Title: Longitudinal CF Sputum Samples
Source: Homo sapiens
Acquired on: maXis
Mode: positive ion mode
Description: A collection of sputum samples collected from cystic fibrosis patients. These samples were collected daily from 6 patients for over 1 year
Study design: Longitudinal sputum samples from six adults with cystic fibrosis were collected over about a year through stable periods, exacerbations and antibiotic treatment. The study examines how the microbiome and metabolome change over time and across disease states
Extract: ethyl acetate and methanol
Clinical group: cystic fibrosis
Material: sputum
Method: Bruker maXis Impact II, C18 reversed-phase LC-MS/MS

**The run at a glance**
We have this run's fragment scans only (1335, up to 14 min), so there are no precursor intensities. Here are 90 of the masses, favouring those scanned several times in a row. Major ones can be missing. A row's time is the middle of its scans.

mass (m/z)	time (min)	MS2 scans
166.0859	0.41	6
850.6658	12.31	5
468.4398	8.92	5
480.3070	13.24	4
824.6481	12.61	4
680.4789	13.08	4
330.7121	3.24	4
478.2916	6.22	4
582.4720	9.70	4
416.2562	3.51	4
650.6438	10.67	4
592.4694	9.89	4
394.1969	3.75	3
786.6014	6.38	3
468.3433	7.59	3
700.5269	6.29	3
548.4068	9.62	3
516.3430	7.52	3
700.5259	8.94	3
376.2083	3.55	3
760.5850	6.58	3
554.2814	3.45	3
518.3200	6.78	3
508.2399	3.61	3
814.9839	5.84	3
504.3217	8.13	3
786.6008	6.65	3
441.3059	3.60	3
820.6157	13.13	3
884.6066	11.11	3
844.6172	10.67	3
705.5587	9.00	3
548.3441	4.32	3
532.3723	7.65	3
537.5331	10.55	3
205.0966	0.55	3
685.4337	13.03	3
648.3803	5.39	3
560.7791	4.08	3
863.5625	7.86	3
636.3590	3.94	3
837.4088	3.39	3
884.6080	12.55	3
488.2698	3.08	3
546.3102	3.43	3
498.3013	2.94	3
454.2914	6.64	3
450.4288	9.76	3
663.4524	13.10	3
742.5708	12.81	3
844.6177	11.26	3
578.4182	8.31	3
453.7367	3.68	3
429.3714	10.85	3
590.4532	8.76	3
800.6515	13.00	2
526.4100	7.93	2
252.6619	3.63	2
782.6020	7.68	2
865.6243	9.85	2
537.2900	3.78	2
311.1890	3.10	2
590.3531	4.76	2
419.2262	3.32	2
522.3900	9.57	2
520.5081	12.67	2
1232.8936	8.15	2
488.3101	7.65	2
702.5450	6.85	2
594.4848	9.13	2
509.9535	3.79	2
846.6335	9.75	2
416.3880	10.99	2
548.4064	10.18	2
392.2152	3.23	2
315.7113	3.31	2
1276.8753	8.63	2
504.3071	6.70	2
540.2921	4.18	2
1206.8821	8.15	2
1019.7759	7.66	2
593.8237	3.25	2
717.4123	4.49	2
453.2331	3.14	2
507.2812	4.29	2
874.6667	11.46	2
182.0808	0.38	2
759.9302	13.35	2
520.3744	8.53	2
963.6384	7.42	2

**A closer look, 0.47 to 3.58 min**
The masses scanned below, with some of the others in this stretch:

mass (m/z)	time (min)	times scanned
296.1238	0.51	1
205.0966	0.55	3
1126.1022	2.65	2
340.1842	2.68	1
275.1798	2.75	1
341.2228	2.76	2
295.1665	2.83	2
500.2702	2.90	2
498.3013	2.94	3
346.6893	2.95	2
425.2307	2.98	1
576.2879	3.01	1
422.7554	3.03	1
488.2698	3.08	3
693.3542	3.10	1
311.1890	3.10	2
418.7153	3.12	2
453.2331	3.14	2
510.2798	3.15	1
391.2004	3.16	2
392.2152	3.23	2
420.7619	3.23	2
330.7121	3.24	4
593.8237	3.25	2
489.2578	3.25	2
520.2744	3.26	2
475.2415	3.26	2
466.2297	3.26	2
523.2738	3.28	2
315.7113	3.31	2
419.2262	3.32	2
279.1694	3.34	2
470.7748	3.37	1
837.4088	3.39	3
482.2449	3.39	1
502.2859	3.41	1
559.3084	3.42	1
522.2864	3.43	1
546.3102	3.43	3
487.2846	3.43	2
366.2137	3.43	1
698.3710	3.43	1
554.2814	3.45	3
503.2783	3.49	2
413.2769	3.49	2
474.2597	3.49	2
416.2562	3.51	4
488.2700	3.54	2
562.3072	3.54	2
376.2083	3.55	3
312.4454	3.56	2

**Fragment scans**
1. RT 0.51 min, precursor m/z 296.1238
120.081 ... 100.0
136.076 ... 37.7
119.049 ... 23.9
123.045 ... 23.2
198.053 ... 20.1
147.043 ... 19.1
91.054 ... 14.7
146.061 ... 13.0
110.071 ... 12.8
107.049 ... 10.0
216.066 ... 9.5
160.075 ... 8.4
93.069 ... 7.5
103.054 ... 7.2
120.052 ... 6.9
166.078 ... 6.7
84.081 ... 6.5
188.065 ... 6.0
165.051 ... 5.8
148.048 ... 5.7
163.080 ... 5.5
Ion formula probably C13H18N3O5+. (p = 0.56).
Possible structures for C13H17N3O5 [M+H]+ (probability):
Asparaginyl-Tyrosine, NC(=O)CC(N)C(=O)NC(Cc1ccc(O)cc1)C(=O)O 0.24
not listed 0.76
Assigned peaks:
188.065 C6H10N3O4+
165.051 C4H9N2O5+
160.075 C10H10NO+
147.043 C9H7O2+
136.076 C8H10NO+
120.081 C8H10N+
119.049 C8H7O+
110.071 C5H8N3+
107.049 C7H7O+
103.054 C8H7+
93.069 C7H9+
91.054 C7H7+
84.081 C5H10N+

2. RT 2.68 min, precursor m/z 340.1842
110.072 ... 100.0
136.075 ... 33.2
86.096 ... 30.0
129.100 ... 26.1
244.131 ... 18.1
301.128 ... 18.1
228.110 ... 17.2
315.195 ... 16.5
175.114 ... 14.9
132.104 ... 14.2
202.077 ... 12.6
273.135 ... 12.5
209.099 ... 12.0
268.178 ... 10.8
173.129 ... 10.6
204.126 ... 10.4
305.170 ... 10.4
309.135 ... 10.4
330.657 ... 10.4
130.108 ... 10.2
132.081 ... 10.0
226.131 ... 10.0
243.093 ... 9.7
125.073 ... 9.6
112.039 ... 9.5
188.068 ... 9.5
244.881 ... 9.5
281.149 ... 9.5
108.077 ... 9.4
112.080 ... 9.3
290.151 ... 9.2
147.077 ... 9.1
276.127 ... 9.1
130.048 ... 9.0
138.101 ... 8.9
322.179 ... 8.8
By mass alone: 136.075 C8H10NO+, 112.039 C5H6NO2+, 86.096 C5H12N+. Often a marker: 136.075 (tyrosine immonium), 86.096 (leucine or isoleucine immonium); isomers are possible. Formula: undetermined. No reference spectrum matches.

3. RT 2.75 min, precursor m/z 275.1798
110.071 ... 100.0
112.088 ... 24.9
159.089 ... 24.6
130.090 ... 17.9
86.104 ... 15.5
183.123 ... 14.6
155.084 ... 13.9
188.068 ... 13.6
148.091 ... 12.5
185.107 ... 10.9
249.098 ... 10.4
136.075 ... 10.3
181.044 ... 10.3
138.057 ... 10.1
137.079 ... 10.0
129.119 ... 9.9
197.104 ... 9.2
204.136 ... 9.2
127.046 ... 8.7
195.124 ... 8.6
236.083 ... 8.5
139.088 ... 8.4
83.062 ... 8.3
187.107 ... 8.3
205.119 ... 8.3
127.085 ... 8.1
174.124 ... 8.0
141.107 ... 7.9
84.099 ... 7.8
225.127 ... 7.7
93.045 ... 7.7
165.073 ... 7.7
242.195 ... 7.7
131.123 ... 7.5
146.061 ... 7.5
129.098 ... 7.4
Formula: undetermined. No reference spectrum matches.

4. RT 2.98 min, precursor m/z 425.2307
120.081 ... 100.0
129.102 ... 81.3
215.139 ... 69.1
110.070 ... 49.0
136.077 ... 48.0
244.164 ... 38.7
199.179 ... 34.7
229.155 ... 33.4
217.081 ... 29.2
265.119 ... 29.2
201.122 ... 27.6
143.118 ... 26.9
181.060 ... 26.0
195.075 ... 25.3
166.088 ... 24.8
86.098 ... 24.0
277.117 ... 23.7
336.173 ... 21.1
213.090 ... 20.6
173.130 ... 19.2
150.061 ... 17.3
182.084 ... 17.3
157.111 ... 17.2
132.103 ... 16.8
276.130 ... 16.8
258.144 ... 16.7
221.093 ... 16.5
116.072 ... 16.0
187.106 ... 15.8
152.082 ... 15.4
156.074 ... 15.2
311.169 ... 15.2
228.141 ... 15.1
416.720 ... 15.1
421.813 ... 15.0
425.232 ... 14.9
By mass alone: 152.082 C7H10N3O+, 129.102 C6H13N2O+, 120.081 C8H10N+. Often a marker: 120.081 (phenylalanine immonium); isomers are possible. Formula: undetermined. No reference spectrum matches.

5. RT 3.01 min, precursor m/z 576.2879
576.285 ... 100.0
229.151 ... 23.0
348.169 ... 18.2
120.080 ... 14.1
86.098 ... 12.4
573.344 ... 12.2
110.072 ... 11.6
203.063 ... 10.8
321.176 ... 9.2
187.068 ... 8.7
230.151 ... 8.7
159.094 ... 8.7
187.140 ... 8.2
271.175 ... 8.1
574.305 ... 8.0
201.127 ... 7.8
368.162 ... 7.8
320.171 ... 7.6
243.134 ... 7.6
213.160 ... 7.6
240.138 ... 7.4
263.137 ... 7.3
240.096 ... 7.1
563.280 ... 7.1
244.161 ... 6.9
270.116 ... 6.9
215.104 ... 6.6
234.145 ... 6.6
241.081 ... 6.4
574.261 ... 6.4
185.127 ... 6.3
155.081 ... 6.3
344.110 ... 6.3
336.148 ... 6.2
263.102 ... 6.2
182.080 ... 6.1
By mass alone: 155.081 C7H11N2O2+, 120.080 C8H10N+. Often a marker: 120.080 (phenylalanine immonium); isomers are possible. Formula: undetermined. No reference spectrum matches.

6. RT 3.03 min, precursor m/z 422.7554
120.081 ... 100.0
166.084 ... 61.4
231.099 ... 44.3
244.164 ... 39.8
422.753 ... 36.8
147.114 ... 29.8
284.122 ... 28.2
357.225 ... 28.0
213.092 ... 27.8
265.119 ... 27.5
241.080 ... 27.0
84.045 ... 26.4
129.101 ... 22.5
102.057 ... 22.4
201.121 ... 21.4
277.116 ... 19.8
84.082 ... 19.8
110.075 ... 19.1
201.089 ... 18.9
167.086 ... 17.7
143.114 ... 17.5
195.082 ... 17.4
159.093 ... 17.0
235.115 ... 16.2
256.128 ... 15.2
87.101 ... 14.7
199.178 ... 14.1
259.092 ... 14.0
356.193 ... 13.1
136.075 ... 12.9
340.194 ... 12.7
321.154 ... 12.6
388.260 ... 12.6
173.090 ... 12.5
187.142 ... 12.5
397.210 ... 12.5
By mass alone: 120.081 C8H10N+. Often a marker: 120.081 (phenylalanine immonium); isomers are possible. Formula: undetermined. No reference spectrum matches.

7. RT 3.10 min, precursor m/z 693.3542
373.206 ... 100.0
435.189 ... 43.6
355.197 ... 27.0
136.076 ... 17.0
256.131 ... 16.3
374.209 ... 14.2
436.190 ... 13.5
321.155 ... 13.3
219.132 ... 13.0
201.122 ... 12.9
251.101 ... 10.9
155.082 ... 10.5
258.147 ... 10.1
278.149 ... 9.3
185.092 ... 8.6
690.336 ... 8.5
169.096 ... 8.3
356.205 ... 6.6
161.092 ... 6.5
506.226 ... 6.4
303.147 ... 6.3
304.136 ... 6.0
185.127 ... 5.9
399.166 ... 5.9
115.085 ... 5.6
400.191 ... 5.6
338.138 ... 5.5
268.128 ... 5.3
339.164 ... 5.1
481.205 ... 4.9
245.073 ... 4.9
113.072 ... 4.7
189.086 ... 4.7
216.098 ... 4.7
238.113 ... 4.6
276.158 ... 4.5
By mass alone: 169.096 C8H13N2O2+, 155.082 C7H11N2O2+, 136.076 C8H10NO+. Often a marker: 136.076 (tyrosine immonium); isomers are possible. Formula: undetermined. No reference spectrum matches.

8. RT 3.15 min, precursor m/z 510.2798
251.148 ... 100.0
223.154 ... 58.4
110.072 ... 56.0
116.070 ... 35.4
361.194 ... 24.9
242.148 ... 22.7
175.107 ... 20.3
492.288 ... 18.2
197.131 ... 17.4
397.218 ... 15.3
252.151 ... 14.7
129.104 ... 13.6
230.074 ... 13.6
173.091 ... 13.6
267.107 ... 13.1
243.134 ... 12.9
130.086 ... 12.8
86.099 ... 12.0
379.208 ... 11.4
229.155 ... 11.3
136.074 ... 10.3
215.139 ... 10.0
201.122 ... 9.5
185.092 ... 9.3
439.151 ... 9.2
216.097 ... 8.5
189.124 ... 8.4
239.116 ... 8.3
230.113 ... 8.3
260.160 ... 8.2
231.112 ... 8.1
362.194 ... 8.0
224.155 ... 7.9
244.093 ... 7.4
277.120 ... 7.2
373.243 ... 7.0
By mass alone: 173.091 C7H13N2O3+, 130.086 C6H12NO2+, 116.070 C5H10NO2+. Formula: undetermined. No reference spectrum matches.

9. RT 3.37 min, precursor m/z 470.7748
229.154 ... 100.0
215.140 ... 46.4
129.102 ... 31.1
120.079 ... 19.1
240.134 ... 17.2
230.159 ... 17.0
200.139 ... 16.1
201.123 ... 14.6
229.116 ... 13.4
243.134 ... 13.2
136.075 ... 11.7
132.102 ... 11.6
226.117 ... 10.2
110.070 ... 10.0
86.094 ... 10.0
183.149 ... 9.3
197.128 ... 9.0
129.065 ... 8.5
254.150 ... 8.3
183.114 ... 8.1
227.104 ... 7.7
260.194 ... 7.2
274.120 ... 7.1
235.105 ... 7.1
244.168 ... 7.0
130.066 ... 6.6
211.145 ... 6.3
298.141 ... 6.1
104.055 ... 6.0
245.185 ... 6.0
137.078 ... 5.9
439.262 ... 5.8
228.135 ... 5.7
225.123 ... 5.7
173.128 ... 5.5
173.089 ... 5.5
By mass alone: 173.128 C8H17N2O2+, 136.075 C8H10NO+, 129.102 C6H13N2O+, 129.065 C5H9N2O2+. Formula: undetermined. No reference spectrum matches.

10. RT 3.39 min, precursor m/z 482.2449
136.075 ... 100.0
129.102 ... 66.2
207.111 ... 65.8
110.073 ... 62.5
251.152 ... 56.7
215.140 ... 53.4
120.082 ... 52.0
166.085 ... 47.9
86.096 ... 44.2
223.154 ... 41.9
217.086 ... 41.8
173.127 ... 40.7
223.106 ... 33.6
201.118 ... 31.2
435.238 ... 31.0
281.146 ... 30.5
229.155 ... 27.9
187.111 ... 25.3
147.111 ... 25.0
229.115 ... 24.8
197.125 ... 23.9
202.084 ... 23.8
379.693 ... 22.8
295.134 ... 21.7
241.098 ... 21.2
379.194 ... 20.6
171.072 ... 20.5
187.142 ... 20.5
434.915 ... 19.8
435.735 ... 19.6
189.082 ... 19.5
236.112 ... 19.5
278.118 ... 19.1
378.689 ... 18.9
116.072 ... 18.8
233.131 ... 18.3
By mass alone: 136.075 C8H10NO+, 86.096 C5H12N+. Often a marker: 136.075 (tyrosine immonium), 86.096 (leucine or isoleucine immonium); isomers are possible. Formula: undetermined. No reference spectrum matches.

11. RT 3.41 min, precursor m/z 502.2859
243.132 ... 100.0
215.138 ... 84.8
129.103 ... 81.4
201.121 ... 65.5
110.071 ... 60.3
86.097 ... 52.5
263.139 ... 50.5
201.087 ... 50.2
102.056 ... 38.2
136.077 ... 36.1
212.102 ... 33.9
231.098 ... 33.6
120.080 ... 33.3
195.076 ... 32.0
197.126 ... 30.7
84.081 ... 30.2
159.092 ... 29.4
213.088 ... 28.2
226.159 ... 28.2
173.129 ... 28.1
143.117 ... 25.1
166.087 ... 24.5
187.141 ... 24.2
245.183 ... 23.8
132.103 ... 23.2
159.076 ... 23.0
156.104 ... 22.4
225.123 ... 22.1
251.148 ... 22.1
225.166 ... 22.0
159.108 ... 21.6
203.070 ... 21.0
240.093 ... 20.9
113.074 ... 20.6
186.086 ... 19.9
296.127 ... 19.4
Ion formula probably C22H40N5O8+. A better scan would help confirm this. (p = 0.87).
Assigned peaks:
263.139 C14H19N2O3+
251.148 C11H23O6+
243.132 C9H17N5O3+•
240.093 C5H14N5O6+
231.098 C9H15N2O5+
226.159 C16H20N+
225.123 C11H17N2O3+
212.102 C9H14N3O3+
203.070 C12H11O3+
201.087 C8H13N2O4+
197.126 C8H15N5O+•
195.076 C9H11N2O3+
186.086 C7H12N3O3+
173.129 C8H17N2O2+
166.087 C9H12NO2+
159.092 C10H11N2+
159.076 C6H11N2O3+
143.117 C7H15N2O+
120.080 C8H10N+
110.071 C5H8N3+
102.056 C4H8NO2+
86.097 C5H12N+
84.081 C5H10N+

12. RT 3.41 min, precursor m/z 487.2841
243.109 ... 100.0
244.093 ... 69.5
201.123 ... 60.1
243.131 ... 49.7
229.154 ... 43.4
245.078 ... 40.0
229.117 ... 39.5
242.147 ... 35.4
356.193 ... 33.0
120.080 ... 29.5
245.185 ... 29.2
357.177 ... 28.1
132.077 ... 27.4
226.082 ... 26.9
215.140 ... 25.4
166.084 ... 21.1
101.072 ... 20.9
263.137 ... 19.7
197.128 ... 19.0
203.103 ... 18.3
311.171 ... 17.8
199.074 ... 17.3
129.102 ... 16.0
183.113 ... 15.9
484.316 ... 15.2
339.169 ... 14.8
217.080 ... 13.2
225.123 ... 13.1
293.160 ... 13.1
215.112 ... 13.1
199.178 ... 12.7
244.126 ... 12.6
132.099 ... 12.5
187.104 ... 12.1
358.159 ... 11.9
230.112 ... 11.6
By mass alone: 129.102 C6H13N2O+, 120.080 C8H10N+. Often a marker: 120.080 (phenylalanine immonium); isomers are possible. Formula: undetermined. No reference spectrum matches.

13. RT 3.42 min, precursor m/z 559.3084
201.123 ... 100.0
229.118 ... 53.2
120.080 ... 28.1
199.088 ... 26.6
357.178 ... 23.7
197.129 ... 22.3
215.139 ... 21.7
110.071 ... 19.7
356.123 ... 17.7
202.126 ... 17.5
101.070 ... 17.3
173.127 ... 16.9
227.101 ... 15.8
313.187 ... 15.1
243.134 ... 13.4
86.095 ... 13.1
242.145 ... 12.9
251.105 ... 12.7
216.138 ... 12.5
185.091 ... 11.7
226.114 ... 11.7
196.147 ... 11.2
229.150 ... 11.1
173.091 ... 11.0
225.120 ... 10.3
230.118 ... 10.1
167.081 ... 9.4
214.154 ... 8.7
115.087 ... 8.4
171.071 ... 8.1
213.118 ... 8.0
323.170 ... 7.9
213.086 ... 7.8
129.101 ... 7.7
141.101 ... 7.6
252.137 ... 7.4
Ion formula probably C24H43N6O9+. A better scan would help confirm this. (p = 0.69).
Assigned peaks:
357.178 C17H27NO7+•
313.187 C14H25N4O4+
243.134 C12H15N6+
242.145 C6H20N5O5+
230.118 C14H16NO2+
227.101 C10H15N2O4+
226.114 C5H16N5O5+
216.138 C14H18NO+
215.139 C10H19N2O3+
214.154 C10H20N3O2+
213.118 C5H17N4O5+
213.086 C9H13N2O4+
201.123 C9H17N2O3+
185.091 C8H13N2O3+
173.127 C8H17N2O2+
173.091 C7H13N2O3+
167.081 C8H11N2O2+
129.101 C6H13N2O+
120.080 C8H10N+
115.087 C5H11N2O+
110.071 C5H8N3+
101.070 C4H9N2O+
86.095 C5H12N+

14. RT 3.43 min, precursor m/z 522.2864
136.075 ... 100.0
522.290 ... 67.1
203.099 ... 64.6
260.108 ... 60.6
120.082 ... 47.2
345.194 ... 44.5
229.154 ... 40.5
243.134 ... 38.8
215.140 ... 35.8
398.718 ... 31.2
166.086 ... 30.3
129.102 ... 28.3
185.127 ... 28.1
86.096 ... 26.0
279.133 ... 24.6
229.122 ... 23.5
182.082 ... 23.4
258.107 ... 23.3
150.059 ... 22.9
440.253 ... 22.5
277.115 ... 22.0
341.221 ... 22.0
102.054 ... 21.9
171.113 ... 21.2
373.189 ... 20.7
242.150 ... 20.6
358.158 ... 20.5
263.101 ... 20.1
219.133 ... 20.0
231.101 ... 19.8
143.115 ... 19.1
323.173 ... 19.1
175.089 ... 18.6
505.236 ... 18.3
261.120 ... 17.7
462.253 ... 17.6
By mass alone: 171.113 C8H15N2O2+, 129.102 C6H13N2O+, 102.054 C4H8NO2+, 86.096 C5H12N+. Often a marker: 86.096 (leucine or isoleucine immonium); isomers are possible. Formula: undetermined. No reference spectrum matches.

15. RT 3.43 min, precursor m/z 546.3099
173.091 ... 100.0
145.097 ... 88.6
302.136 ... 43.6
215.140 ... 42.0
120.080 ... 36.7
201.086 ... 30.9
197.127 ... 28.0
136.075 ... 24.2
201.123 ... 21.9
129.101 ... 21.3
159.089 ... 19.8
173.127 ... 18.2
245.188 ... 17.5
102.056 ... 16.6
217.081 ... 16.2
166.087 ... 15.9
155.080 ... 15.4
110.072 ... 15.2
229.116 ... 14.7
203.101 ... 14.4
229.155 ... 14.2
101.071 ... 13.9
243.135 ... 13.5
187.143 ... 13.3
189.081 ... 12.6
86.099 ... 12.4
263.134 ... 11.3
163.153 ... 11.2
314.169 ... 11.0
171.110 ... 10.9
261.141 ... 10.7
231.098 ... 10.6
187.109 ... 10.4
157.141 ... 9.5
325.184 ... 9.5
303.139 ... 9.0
By mass alone: 173.091 C7H13N2O3+, 145.097 C6H13N2O2+, 136.075 C8H10NO+, 120.080 C8H10N+, 101.071 C4H9N2O+. Often a marker: 136.075 (tyrosine immonium), 120.080 (phenylalanine immonium); isomers are possible. Formula: undetermined. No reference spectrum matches.

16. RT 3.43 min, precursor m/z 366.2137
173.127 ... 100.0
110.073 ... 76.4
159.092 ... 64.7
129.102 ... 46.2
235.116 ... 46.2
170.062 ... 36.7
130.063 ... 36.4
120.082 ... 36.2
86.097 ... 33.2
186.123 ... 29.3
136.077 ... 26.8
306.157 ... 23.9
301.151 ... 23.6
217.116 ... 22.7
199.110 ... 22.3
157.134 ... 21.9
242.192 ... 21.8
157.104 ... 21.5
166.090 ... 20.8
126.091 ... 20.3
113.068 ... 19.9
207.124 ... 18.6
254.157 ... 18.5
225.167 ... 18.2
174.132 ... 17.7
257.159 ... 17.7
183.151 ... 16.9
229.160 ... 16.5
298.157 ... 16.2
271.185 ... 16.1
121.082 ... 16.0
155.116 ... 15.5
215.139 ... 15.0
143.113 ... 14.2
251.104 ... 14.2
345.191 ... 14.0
By mass alone: 129.102 C6H13N2O+, 126.091 C7H12NO+. Formula: undetermined. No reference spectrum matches.

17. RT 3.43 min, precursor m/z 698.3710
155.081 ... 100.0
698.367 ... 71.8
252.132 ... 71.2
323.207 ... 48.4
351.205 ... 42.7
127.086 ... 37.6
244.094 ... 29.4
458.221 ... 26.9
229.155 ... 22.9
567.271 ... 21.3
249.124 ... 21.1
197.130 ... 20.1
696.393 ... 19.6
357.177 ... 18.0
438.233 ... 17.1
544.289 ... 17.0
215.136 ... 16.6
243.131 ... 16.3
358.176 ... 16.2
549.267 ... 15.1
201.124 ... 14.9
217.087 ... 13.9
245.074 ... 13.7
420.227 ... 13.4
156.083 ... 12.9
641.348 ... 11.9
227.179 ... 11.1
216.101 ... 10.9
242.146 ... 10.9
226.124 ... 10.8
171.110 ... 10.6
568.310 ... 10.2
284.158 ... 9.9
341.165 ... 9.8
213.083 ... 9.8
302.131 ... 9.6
Likely formula C31H51N7O11 ([M+H]+, ion C31H52N7O11+). (p = 0.71).
Assigned peaks:
698.367 precursor
641.348 C29H49N6O10+ loss of C2H3NO
357.177 C17H27NO7+•
351.205 C22H27N2O2+
323.207 C16H27N4O3+
249.124 C16H15N3+•
244.094 C10H10N7O+
243.131 C9H17N5O3+•
242.146 C6H20N5O5+
229.155 C11H21N2O3+
227.179 C17H23+
217.087 C16H11N+•
216.101 C13H14NO2+
155.081 C7H11N2O2+
127.086 C6H11N2O+

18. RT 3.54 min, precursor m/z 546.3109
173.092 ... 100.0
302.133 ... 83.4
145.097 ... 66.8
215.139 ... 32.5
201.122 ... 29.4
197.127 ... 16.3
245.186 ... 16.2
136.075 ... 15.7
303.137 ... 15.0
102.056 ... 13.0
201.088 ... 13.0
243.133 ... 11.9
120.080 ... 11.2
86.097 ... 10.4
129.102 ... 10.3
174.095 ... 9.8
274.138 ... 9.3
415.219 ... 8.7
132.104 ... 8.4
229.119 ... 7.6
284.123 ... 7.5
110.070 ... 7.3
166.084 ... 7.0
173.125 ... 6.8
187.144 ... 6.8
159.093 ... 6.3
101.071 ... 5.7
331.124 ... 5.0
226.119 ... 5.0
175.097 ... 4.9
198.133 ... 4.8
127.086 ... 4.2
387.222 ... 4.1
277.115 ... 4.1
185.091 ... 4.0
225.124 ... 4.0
Ion formula probably C24H44N5O9+. (p = 0.65).
Assigned peaks:
387.222 C17H31N4O6+
331.124 C12H19N4O7+
302.133 C12H20N3O6+
284.123 C12H18N3O5+
245.186 C12H25N2O3+
243.133 C11H19N2O4+
215.139 C10H19N2O3+
201.088 C11H11N3O+•
197.127 C10H17N2O2+
187.144 C9H19N2O2+
185.091 C8H13N2O3+
173.092 C7H13N2O3+
145.097 C6H13N2O2+
136.075 C8H10NO+
129.102 C6H13N2O+
127.086 C6H11N2O+
120.080 C8H10N+
110.070 C5H8N3+
101.071 C4H9N2O+
86.097 C5H12N+

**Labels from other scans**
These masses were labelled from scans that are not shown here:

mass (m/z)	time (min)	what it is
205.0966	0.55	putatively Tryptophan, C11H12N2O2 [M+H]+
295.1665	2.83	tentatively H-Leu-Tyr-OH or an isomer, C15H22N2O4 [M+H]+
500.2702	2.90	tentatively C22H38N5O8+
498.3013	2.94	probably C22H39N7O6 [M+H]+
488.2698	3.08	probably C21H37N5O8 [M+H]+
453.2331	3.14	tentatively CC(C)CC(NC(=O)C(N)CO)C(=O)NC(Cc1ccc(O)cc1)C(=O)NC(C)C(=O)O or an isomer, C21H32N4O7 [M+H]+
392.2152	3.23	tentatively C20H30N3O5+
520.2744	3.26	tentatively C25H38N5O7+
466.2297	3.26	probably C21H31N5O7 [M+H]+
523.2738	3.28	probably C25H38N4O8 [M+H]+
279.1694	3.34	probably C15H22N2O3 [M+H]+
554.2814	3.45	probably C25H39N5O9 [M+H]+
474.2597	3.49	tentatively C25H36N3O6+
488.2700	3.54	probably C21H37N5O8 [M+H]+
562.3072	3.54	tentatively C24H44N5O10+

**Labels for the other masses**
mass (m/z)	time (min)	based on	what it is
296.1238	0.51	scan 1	tentatively C13H18N3O5+
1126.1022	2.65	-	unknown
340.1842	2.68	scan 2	unknown
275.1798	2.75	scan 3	unknown
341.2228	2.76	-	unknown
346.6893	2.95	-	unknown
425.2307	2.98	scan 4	unknown
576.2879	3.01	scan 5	unknown
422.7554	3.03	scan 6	unknown
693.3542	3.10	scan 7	unknown
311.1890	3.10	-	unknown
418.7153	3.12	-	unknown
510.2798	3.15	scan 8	unknown
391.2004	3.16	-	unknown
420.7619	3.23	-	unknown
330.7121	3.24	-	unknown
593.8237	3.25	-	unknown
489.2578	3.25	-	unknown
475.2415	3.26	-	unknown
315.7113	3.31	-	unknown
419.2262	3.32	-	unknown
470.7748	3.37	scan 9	unknown
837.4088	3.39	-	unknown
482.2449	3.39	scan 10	unknown
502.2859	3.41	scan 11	tentatively C22H40N5O8+
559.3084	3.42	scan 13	tentatively C24H43N6O9+
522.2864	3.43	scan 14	unknown
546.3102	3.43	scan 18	tentatively C24H44N5O9+
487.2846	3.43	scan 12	unknown
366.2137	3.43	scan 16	unknown
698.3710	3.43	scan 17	probably C31H51N7O11 [M+H]+
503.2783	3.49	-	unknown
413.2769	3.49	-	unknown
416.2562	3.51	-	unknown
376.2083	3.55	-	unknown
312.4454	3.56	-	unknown